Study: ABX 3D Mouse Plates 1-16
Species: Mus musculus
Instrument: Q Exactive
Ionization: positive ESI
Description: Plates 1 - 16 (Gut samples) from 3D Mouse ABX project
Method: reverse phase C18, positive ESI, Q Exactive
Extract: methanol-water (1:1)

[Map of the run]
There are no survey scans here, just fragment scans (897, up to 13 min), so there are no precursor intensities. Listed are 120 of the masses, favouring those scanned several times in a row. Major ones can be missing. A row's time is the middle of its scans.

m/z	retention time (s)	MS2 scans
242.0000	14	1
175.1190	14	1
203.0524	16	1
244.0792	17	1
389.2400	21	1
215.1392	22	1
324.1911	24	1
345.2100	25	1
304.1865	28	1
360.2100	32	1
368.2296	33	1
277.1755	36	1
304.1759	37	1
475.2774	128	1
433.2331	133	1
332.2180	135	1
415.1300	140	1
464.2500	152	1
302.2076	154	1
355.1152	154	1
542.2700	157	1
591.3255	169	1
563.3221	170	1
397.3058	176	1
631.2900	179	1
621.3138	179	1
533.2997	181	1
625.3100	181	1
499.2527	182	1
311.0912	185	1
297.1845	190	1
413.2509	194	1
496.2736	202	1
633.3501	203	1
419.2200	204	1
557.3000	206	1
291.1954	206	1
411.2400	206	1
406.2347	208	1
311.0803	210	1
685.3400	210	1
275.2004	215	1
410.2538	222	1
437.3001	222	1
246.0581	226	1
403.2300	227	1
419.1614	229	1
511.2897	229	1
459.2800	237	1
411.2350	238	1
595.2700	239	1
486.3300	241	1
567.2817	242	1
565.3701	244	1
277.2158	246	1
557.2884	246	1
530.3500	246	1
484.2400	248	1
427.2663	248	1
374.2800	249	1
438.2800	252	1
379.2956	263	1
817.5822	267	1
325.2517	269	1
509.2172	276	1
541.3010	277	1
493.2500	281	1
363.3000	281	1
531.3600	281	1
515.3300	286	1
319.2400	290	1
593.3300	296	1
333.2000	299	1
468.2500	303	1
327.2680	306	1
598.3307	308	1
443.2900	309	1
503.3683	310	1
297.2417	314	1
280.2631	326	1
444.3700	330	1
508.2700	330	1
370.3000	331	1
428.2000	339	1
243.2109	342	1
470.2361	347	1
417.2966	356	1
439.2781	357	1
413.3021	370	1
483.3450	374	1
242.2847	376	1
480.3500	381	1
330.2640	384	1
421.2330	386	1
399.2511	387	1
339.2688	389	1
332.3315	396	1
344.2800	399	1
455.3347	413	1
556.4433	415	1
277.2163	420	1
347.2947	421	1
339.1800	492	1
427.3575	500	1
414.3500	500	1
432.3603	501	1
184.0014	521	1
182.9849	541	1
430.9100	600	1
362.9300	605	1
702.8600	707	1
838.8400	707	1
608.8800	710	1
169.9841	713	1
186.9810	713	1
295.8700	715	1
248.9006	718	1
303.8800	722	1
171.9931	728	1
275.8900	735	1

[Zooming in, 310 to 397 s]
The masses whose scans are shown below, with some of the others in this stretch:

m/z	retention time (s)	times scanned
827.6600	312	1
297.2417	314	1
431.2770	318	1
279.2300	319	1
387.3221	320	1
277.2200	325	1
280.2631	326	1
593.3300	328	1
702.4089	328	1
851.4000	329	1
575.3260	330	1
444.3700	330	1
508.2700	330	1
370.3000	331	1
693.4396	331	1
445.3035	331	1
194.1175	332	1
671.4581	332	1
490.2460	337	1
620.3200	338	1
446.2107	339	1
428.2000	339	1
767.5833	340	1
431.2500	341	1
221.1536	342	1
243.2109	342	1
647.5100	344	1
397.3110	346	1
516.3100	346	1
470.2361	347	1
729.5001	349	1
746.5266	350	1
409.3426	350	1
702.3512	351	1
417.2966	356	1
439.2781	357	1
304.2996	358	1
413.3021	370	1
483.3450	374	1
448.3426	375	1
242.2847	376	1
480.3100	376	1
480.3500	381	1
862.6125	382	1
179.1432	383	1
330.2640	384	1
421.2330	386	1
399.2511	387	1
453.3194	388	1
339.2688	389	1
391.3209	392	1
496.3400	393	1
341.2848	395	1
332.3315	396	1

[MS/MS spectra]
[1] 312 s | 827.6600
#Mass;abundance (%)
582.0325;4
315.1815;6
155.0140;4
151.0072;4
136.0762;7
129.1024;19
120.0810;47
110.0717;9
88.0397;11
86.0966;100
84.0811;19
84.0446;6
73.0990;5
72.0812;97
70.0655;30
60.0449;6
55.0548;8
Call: Likely formula C22H43N3O4 ([2M+H]+, ion C44H87N6O8+). Another ion of the same compound would help confirm this. Estimated probability 0.76.
Fragment ions:
136.0762 = C8H10NO+
129.1024 = C6H13N2O+
120.0810 = C8H10N+
110.0717 = C5H8N3+
88.0397 = C3H6NO2+
86.0966 = C5H12N+
84.0811 = C5H10N+
84.0446 = C4H6NO+
72.0812 = C4H10N+
70.0655 = C4H8N+
60.0449 = C2H6NO+
55.0548 = C4H7+

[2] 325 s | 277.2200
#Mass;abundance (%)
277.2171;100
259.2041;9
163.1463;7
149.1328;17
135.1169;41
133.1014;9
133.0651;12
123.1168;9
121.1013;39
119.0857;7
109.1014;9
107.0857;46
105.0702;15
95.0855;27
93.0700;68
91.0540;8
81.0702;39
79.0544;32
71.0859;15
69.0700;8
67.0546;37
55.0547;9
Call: Formula candidates: C15H33O2S+, score 0.13. Fragments with one fitting formula: 71.0859 C5H11+, 69.0700 C5H9+, 67.0546 C5H7+, 55.0547 C4H7+.

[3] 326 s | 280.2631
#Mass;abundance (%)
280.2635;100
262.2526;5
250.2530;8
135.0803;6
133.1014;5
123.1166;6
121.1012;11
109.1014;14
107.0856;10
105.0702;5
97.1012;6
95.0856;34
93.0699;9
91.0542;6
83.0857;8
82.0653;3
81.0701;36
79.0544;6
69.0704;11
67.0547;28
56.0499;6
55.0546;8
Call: A weak lead: SPB 18:2;O2, C18H35NO2, [M+H-H2O]+. Estimated probability 0.66.
Fragment ions:
280.2635 = C18H34NO+ precursor
262.2526 = C18H32N+ loss of H2O
250.2530 = C17H32N+ loss of CH2O
135.0803 = C9H11O+
133.1014 = C10H13+
123.1166 = C9H15+
121.1012 = C9H13+
109.1014 = C8H13+
107.0856 = C8H11+
105.0702 = C8H9+
97.1012 = C7H13+
95.0856 = C7H11+
93.0699 = C7H9+
91.0542 = C7H7+
83.0857 = C6H11+
82.0653 = C5H8N+
81.0701 = C6H9+
79.0544 = C6H7+
69.0704 = C5H9+
67.0547 = C5H7+
56.0499 = C3H6N+
55.0546 = C4H7+

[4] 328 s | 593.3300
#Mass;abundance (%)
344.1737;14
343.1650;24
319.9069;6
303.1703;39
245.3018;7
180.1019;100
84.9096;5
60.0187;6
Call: [M+H]+ of C33H44N4O6; best candidate, uncertain: Urobilinogen, CCC1=C(C)C(Cc2[nH]c(Cc3[nH]c(CC4NC(=O)C(C)=C4CC)c(C)c3CCC(=O)O)c(CCC(=O)O)c2C)NC1=O. Estimated probability 0.67. Class: Tetrapyrroles and derivatives.
Possible structures for C33H44N4O6 [M+H]+ (probability):
Urobilinogen, CCC1=C(C)C(Cc2[nH]c(Cc3[nH]c(CC4NC(=O)C(C)=C4CC)c(C)c3CCC(=O)O)c(CCC(=O)O)c2C)NC1=O (0.67)
CCC1=C(C)C(Cc2[nH]c(Cc3[nH]c(CC4NC(=O)C(CC)=C4C)c(C)c3CCC(=O)O)c(CCC(=O)O)c2C)NC1=O (0.06)
not listed (0.27)
Fragment ions:
344.1737 = C19H24N2O4+•
343.1650 = C19H23N2O4+
303.1703 = C17H23N2O3+
180.1019 = C10H14NO2+

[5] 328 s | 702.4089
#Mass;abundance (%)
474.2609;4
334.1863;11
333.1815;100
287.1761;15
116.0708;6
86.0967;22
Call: Fragments with one fitting formula: 116.0708 C5H10NO2+, 86.0967 C5H12N+. Commonly read as 86.0967 (leucine or isoleucine immonium), though other structures fit.

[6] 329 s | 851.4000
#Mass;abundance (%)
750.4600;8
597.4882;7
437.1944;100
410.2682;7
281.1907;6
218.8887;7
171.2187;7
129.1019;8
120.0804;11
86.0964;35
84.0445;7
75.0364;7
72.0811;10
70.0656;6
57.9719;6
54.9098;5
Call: Fragments with one fitting formula: 120.0804 C8H10N+, 86.0964 C5H12N+, 84.0445 C4H6NO+, 72.0811 C4H10N+, 70.0656 C4H8N+. Commonly read as 86.0964 (leucine or isoleucine immonium), though other structures fit.

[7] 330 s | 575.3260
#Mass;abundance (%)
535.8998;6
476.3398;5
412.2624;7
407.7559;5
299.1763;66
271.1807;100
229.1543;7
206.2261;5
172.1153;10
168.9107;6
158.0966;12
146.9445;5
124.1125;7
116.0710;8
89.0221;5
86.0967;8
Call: Fragments with one fitting formula: 158.0966 C11H12N+, 124.1125 C8H14N+, 116.0710 C5H10NO2+, 86.0967 C5H12N+.

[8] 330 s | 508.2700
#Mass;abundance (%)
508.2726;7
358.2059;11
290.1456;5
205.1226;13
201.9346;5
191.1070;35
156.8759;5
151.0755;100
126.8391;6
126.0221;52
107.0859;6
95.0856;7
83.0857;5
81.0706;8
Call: Best ion formula, uncertain: C27H42NO6S+. A better scan would help confirm this. Estimated probability 0.52.
Fragment ions:
508.2726 = C27H42NO6S+ precursor
358.2059 = C18H32NO4S+
205.1226 = C13H17O2+
191.1070 = C12H15O2+
151.0755 = C9H11O2+
126.0221 = C2H8NO3S+
107.0859 = C8H11+
95.0856 = C7H11+
83.0857 = C6H11+
81.0706 = C6H9+

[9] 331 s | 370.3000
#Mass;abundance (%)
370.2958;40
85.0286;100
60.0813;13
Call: Fragments with one fitting formula: 85.0286 C4H5O2+, 60.0813 C3H10N+. Commonly read as 85.0286 (the acylcarnitine marker), though other structures fit.

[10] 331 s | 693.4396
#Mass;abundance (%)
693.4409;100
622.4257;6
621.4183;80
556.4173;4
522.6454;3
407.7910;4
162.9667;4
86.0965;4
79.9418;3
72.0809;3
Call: Likely formula C33H66O13 ([M+Na]+, ion C33H66NaO13+). Another ion of the same compound would help confirm this. Estimated probability 0.90.
Fragment ions:
693.4409 = C33H66NaO13+ precursor
621.4183 = C30H62NaO11+ loss of C3H4O2

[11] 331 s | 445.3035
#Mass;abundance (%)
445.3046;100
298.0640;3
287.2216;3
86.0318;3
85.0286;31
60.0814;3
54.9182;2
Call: Fragments with one fitting formula: 85.0286 C4H5O2+, 60.0814 C3H10N+. Commonly read as 85.0286 (the acylcarnitine marker), though other structures fit.

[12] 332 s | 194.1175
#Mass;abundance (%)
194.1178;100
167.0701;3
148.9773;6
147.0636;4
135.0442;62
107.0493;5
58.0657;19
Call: [M]+ of C11H16NO2; best candidate, uncertain: (4-carboxyphenyl)methyl-trimethylazanium, C[N+](C)(C)Cc1ccc(C(=O)O)cc1. Estimated probability 0.57.
Possible structures for C11H16NO2 [M]+ (probability):
(4-carboxyphenyl)methyl-trimethylazanium, C[N+](C)(C)Cc1ccc(C(=O)O)cc1 (0.57)
(3-carboxyphenyl)methyl-trimethylazanium, C[N+](C)(C)Cc1cccc(C(=O)O)c1 (0.06)
not listed (0.37)
Fragment ions:
194.1178 = C11H16NO2+ precursor
135.0442 = C8H7O2+ loss of C3H9N
107.0493 = C7H7O+ loss of C4H9NO
58.0657 = C3H8N+

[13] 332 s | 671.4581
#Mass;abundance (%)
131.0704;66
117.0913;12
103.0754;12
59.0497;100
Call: Elutes with scan 10, and together they fit one molecule, C33H66O13, as [M+Na]+ there and [M+H]+ here. So this ion is probably C33H67O13+.
Fragment ions:
131.0704 = C6H11O3+
117.0913 = C6H13O2+
103.0754 = C5H11O2+
59.0497 = C3H7O+

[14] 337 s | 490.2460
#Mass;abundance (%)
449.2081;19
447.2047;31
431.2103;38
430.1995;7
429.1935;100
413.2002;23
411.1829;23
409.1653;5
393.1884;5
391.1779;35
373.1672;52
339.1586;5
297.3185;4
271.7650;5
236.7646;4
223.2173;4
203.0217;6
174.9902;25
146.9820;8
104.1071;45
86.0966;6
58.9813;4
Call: Fragments with one fitting formula: 104.1071 C5H14NO+, 86.0966 C5H12N+. Commonly read as 104.1071 (choline), though other structures fit.

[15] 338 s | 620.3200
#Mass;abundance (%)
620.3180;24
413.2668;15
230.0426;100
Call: Formula candidates: C29H51NO11P+, score 0.36; C34H47NNaO8+, score 0.18.

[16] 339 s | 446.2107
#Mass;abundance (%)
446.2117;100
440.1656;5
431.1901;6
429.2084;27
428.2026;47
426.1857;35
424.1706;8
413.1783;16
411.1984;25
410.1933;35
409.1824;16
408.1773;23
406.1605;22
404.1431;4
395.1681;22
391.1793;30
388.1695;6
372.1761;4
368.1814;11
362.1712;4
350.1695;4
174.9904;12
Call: Unknown.

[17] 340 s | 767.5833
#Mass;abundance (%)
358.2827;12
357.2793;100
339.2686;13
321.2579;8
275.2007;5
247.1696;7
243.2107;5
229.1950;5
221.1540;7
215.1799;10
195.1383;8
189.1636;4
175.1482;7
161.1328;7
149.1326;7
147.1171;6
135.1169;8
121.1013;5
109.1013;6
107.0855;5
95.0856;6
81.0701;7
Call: Tentatively CC(CCC(=O)OC1CCC2(C)C(CCC3C2CC(O)C2(C)C(C(C)CCC(=O)O)CCC32)C1)C1CCC2C3CCC4CC(O)CCC4(C)C3CC(O)C12C or a related isomer (C48H78O7, [M+H]+). Estimated probability 0.51. Class: Steroids and steroid derivatives.
Fragment ions:
357.2793 = C24H37O2+
339.2686 = C24H35O+
321.2579 = C24H33+
275.2007 = C18H27O2+
247.1696 = C16H23O2+
243.2107 = C18H27+
229.1950 = C17H25+
221.1540 = C14H21O2+
215.1799 = C16H23+
195.1383 = C12H19O2+
189.1636 = C14H21+
175.1482 = C13H19+
161.1328 = C12H17+
149.1326 = C11H17+
147.1171 = C11H15+
135.1169 = C10H15+
121.1013 = C9H13+
109.1013 = C8H13+
107.0855 = C8H11+
95.0856 = C7H11+
81.0701 = C6H9+

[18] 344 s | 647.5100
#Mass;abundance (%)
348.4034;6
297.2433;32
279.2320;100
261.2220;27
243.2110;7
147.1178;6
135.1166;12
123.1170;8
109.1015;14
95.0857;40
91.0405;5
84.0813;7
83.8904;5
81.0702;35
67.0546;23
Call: Formula candidates: C36H71O9+, score 0.81. The first would be C36H70O9 as [M+H]+. If C36H71O9+: fragments: 297.2433 C18H33O3+, 279.2320 C18H31O2+, 261.2220 C18H29O+, 243.2110 C18H27+, 147.1178 C11H15+, 135.1166 C10H15+, 123.1170 C9H15+, 109.1015 C8H13+, 95.0857 C7H11+, 81.0702 C6H9+, 67.0546 C5H7+.

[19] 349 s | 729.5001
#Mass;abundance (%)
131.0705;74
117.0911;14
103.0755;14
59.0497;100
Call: The ion is C36H73O14+. Another ion of the same compound would help confirm this. Estimated probability 0.92.
Fragment ions:
131.0705 = C6H11O3+
117.0911 = C6H13O2+
103.0755 = C5H11O2+
59.0497 = C3H7O+

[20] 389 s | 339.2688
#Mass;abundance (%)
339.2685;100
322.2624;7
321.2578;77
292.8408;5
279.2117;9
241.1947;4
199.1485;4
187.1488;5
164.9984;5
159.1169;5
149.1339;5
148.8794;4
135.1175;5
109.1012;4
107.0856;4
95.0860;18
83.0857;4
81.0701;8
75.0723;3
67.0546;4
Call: Best ion formula, uncertain: C24H35O+. Estimated probability 0.59.
Possible structures (probability):
CC12CCC(O)CC1=CC(O)C1C2CCC2(C)C(C3=CCCC3)CCC12 as [M+H-H2O]+ (0.05)
C#CCC(C)C1CC=C2C3=C(CCC21C)C1(C)CCC(O)CC1CC3 as [M+H]+ (0.05)
C=CC(=CC)C1=CCC2C3CC=C4CC(O)CCC4(C)C3CCC12C as [M+H]+ (0.03)
not listed (0.87)
Fragment ions:
339.2685 = C24H35O+ precursor
321.2578 = C24H33+ loss of H2O
279.2117 = C21H27+ loss of C3H8O
241.1947 = C18H25+ loss of C6H10O
199.1485 = C15H19+
187.1488 = C14H19+
159.1169 = C12H15+
135.1175 = C10H15+
109.1012 = C8H13+
107.0856 = C8H11+
95.0860 = C7H11+
83.0857 = C6H11+
81.0701 = C6H9+
67.0546 = C5H7+

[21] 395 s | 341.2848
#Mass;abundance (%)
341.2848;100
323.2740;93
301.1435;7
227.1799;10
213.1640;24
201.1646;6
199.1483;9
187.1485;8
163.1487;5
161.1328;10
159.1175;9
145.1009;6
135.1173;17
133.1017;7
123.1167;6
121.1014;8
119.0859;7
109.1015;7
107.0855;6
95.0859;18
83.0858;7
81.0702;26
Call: The ion is C24H37O+. Estimated probability 1.00. Class: Steroids and steroid derivatives.
Fragment ions:
341.2848 = C24H37O+ precursor
323.2740 = C24H35+ loss of H2O
227.1799 = C17H23+
213.1640 = C16H21+
201.1646 = C15H21+
199.1483 = C15H19+
187.1485 = C14H19+
163.1487 = C12H19+
161.1328 = C12H17+
159.1175 = C12H15+
145.1009 = C11H13+
135.1173 = C10H15+
133.1017 = C10H13+
123.1167 = C9H15+
121.1014 = C9H13+
119.0859 = C9H11+
109.1015 = C8H13+
107.0855 = C8H11+
95.0859 = C7H11+
83.0858 = C6H11+
81.0702 = C6H9+

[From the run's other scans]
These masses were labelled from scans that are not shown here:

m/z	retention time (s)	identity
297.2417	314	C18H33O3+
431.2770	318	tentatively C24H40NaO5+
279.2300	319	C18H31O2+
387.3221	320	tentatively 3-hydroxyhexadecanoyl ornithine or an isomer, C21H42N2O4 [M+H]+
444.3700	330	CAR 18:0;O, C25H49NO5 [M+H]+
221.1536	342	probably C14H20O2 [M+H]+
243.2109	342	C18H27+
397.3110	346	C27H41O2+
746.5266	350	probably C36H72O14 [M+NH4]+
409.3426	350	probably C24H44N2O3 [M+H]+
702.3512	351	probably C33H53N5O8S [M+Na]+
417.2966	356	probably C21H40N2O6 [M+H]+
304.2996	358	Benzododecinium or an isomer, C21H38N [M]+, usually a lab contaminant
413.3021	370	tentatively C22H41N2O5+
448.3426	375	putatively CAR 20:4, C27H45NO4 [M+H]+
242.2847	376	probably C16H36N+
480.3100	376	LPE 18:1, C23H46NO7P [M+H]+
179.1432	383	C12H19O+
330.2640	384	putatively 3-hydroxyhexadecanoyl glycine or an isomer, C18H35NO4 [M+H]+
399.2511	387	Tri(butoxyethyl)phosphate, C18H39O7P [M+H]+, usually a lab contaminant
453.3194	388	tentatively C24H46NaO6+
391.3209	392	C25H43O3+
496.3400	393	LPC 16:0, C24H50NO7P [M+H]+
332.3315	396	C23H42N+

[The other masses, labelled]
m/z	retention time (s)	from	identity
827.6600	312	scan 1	probably C22H43N3O4 [2M+H]+
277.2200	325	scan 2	no label
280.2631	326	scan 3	tentatively SPB 18:2;O2, C18H35NO2 [M+H-H2O]+
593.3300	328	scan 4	tentatively Urobilinogen, C33H44N4O6 [M+H]+
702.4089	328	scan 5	no label
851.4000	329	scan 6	no label
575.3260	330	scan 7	no label
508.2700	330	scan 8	tentatively C27H42NO6S+
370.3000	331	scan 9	no label
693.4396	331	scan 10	probably C33H66O13 [M+Na]+
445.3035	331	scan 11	no label
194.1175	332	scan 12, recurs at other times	tentatively (4-carboxyphenyl)methyl-trimethylazanium, C11H16NO2 [M]+, usually a lab contaminant (perhaps background, or a peak's tail)
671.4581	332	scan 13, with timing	probably [M+H]+ of the molecule that gives 693.4396 (C33H66O13)
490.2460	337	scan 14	no label
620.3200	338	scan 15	no label
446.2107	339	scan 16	no label
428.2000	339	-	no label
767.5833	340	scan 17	tentatively CC(CCC(=O)OC1CCC2(C)C(CCC3C2CC(O)C2(C)C(C(C)CCC(=O)O)CCC32)C1)C1CCC2C3CCC4CC(O)CCC4(C)C3CC(O)C12C or an isomer, C48H78O7 [M+H]+
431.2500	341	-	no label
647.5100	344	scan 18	no label
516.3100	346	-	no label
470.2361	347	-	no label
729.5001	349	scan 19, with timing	probably [M+H]+ of the molecule that gives 746.5266 (C36H72O14)
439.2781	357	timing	probably [M+Na]+ of the molecule that gives 417.2966 (C21H40N2O6)
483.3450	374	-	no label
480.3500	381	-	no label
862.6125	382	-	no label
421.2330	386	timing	probably [M+Na]+ of the molecule that gives 399.2511 (Tri(butoxyethyl)phosphate), usually a lab contaminant
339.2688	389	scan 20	tentatively C24H35O+
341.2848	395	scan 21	C24H37O+

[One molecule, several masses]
- At 331 s, 2 masses probably come from one molecule, C33H66O13: 693.4396 [M+Na]+ and 671.4581 [M+H]+.
- At 350 s, 2 masses probably come from one molecule, C36H72O14: 746.5266 [M+NH4]+ and 729.5001 [M+H]+.
- At 356 s, 2 masses probably come from one molecule, C21H40N2O6: 417.2966 [M+H]+ and 439.2781 [M+Na]+.
- At 387 s, 2 masses probably come from one molecule, Tri(butoxyethyl)phosphate (C18H39O7P), usually a lab contaminant: 399.2511 [M+H]+ and 421.2330 [M+Na]+.